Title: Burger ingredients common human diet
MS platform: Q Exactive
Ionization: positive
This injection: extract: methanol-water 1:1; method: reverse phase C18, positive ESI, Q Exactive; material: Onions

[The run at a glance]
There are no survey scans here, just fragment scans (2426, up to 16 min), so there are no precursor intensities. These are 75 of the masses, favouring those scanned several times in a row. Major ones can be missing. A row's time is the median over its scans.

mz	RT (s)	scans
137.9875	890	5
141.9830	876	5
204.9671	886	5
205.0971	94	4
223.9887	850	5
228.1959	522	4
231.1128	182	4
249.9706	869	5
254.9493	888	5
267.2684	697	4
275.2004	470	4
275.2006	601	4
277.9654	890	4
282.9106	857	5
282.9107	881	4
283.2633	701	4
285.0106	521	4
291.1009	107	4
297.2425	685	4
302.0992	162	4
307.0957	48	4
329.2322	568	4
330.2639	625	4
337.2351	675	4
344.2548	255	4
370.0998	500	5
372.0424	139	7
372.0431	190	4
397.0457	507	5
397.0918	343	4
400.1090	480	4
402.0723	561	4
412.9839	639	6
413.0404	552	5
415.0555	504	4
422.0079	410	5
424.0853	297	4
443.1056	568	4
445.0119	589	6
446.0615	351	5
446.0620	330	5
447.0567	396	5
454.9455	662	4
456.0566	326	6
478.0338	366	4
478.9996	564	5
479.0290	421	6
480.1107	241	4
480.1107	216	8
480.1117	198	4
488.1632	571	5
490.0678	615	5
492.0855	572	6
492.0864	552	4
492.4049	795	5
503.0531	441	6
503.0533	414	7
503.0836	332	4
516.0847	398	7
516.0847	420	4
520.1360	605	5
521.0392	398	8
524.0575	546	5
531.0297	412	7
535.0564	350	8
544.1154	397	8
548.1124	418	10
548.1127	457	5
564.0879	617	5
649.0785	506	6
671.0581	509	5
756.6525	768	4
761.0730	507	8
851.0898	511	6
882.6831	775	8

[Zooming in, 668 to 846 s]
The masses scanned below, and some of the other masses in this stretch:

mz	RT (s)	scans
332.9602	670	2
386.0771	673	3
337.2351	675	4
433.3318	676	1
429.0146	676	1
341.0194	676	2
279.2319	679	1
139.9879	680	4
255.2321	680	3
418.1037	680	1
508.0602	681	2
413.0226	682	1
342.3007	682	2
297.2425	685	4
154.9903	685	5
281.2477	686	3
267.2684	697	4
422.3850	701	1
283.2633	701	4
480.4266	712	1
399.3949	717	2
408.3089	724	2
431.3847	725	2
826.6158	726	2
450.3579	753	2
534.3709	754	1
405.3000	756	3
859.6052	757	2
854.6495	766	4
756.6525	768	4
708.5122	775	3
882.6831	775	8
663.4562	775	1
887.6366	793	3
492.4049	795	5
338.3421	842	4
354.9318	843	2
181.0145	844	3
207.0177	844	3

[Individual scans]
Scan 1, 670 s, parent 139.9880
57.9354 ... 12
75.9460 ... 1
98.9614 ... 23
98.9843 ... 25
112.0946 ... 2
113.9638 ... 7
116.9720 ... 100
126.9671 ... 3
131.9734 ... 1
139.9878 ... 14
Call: Reads as inorganic or metal-containing ion.

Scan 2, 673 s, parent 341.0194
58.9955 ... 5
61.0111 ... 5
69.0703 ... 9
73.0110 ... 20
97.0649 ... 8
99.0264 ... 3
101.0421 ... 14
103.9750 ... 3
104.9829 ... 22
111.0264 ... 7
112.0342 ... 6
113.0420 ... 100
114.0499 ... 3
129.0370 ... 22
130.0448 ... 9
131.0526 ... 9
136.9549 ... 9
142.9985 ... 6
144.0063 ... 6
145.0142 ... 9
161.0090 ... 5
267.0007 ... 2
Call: Low-mass fragments fit 97.0649 C6H9O+, 69.0703 C5H9+. Formula: undetermined. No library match.

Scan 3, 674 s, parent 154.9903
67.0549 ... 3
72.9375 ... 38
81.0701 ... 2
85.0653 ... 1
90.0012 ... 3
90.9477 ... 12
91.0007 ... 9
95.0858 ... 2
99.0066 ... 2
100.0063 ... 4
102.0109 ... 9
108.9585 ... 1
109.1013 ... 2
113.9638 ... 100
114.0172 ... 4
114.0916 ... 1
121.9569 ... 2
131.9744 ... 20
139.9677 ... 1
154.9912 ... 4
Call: Reads as inorganic or metal-containing ion.

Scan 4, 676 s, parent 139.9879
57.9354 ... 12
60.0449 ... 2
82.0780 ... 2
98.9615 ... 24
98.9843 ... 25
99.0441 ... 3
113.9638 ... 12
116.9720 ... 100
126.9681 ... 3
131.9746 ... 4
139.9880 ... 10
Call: Reads as inorganic or metal-containing ion.

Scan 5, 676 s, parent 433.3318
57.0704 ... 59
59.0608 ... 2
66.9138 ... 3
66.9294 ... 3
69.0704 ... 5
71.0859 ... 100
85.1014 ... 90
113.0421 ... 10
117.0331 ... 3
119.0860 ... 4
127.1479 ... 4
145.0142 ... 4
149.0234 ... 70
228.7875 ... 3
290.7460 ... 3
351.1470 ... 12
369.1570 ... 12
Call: C27H45O4+; most likely C27H44O4 as [M+H]+. No structure assigned.
Assigned peaks:
m/z 57.0704 C4H9+
m/z 69.0704 C5H9+
m/z 71.0859 C5H11+
m/z 85.1014 C6H13+
m/z 127.1479 C9H19+
m/z 149.0234 C8H5O3+
Structure candidates for C27H44O4 [M+H]+, most likely first:
CC(C)CCCCCCCOC(=O)c1ccccc1C(=O)OCCCCCCC(C)C (0.14)
2-O-decyl 1-O-nonyl benzene-1,2-dicarboxylate, CCCCCCCCCCOC(=O)c1ccccc1C(=O)OCCCCCCCCC (0.09)
not listed (0.77)

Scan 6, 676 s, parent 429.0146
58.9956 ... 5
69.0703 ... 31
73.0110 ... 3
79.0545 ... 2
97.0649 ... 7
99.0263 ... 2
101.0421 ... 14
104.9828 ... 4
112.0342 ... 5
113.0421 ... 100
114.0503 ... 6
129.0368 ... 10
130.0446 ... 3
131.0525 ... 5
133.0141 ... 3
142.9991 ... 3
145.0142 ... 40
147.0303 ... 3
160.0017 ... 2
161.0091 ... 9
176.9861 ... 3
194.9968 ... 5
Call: Low-mass fragments fit 97.0649 C6H9O+, 69.0703 C5H9+. Formula: undetermined. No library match.

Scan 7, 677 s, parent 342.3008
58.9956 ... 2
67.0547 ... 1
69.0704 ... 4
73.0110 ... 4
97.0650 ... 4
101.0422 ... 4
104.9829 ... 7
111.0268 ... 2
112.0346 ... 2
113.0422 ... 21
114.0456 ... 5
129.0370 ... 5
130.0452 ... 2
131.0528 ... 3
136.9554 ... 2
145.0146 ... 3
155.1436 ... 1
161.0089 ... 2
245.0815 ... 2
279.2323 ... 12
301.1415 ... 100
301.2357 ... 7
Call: Best ion formula, uncertain: C20H40NO3+. This scan alone may not settle the call. Some main peaks are unassigned, so the spectrum may be mixed.

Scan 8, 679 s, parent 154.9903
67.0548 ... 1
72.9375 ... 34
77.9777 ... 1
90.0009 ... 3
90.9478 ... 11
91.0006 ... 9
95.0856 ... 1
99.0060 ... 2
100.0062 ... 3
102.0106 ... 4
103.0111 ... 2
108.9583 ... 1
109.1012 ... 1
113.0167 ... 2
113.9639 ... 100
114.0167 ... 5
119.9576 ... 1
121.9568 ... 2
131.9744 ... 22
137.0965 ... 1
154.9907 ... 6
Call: Reads as inorganic or metal-containing ion.

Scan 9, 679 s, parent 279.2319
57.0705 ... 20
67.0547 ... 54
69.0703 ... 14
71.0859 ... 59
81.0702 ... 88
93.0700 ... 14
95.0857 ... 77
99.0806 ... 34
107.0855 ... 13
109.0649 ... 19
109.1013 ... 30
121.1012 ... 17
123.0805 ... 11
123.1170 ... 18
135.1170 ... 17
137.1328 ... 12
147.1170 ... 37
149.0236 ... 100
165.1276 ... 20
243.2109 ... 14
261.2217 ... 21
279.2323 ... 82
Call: The ion is C18H31O2+. Class: Fatty Acyls.
Assigned peaks:
m/z 57.0705 C4H9+
m/z 67.0547 C5H7+
m/z 69.0703 C5H9+
m/z 71.0859 C5H11+
m/z 81.0702 C6H9+
m/z 93.0700 C7H9+
m/z 95.0857 C7H11+
m/z 99.0806 C6H11O+
m/z 107.0855 C8H11+
m/z 109.0649 C7H9O+
m/z 109.1013 C8H13+
m/z 121.1012 C9H13+
m/z 123.0805 C8H11O+
m/z 123.1170 C9H15+
m/z 135.1170 C10H15+
m/z 137.1328 C10H17+
m/z 147.1170 C11H15+
m/z 165.1276 C11H17O+
m/z 243.2109 C18H27+ (2 H2O lost)
m/z 261.2217 C18H29O+ (H2O lost)
m/z 279.2323 precursor

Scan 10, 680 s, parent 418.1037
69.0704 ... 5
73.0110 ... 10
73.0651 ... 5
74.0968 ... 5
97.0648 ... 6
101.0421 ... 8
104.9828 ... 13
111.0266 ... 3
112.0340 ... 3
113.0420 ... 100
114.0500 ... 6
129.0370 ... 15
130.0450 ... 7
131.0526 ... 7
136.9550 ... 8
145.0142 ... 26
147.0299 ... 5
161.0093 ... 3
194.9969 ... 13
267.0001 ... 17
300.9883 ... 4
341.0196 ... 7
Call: Low-mass fragments fit 97.0648 C6H9O+. Formula candidates: C17H21N3NaO6S+ 0.09. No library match.

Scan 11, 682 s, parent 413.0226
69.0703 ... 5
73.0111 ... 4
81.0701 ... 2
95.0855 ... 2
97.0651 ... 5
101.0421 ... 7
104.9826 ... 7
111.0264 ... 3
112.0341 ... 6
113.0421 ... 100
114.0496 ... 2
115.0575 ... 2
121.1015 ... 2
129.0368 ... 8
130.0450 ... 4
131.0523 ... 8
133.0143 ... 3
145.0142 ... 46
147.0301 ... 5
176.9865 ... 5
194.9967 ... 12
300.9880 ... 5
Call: Low-mass fragments fit 69.0703 C5H9+. Formula candidates: C14H13N4O7S2+ 0.36. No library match.

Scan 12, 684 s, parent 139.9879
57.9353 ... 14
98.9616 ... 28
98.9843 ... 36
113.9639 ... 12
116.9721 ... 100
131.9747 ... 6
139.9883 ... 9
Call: Reads as inorganic or metal-containing ion. This scan alone may not settle the call.

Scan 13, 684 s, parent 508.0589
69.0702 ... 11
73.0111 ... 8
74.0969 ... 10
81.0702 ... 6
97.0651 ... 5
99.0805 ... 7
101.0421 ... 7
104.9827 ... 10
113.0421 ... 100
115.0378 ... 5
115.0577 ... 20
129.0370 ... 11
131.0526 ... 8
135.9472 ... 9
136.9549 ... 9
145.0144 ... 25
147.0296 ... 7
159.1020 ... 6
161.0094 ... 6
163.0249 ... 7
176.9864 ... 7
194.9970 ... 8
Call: Low-mass fragments fit 159.1020 C8H15O3+, 99.0805 C6H11O+, 97.0651 C6H9O+, 81.0702 C6H9+, 74.0969 C4H12N+, 69.0702 C5H9+. Formula: undetermined. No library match.

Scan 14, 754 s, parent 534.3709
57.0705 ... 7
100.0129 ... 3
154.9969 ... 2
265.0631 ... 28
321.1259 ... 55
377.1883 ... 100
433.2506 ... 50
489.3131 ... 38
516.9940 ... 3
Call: Losses from the precursor: C2H7N to 489.3131. Low-mass fragments fit 57.0705 C4H9+. Formula: undetermined. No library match.

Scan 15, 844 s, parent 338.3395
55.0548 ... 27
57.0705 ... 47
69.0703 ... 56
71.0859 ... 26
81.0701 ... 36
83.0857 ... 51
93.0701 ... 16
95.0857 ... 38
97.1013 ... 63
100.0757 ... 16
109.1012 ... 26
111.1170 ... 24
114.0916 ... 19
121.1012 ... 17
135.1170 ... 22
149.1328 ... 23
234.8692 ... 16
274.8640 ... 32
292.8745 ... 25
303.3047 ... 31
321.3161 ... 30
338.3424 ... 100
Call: C22H44NO+; most likely C22H43NO as [M+H]+. No structure assigned.
Assigned peaks:
m/z 55.0548 C4H7+
m/z 57.0705 C4H9+
m/z 69.0703 C5H9+
m/z 71.0859 C5H11+
m/z 81.0701 C6H9+
m/z 83.0857 C6H11+
m/z 93.0701 C7H9+
m/z 95.0857 C7H11+
m/z 97.1013 C7H13+
m/z 100.0757 C5H10NO+
m/z 109.1012 C8H13+
m/z 111.1170 C8H15+
m/z 114.0916 C6H12NO+
m/z 121.1012 C9H13+
m/z 135.1170 C10H15+
m/z 149.1328 C11H17+
m/z 303.3047 C22H39+ (H2O + NH3 lost)
m/z 321.3161 C22H41O+ (NH3 lost)
m/z 338.3424 precursor

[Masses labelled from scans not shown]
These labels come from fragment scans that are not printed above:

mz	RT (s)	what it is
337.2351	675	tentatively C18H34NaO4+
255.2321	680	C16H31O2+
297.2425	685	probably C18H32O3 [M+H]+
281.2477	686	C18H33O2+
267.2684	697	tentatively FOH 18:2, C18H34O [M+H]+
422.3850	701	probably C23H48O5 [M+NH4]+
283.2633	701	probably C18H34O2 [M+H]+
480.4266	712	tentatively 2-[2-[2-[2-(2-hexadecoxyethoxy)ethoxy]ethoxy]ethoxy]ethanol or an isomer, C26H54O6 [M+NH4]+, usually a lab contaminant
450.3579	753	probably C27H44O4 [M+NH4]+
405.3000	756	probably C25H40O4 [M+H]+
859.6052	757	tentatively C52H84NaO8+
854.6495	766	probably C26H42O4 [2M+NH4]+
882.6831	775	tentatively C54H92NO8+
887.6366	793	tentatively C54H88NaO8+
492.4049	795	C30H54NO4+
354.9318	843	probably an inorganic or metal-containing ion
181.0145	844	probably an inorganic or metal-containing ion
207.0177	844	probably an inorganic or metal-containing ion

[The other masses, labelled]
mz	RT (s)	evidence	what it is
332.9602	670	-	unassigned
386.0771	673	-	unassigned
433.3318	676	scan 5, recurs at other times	probably C27H44O4 [M+H]+ (perhaps background, or a peak's tail)
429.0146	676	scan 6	unassigned
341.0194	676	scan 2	unassigned
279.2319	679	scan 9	C18H31O2+
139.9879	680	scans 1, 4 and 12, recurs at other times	probably an inorganic or metal-containing ion (perhaps background, or a peak's tail)
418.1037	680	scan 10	unassigned
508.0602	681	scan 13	unassigned
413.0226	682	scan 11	unassigned
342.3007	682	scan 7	tentatively C20H40NO3+ (the spectrum may be mixed)
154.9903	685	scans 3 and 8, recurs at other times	probably an inorganic or metal-containing ion (perhaps background, or a peak's tail)
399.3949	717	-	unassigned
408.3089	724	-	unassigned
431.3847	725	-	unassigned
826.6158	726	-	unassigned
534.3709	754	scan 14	unassigned
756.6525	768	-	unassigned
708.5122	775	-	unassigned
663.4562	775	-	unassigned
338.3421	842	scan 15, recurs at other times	probably C22H43NO [M+H]+ (perhaps background, or a peak's tail)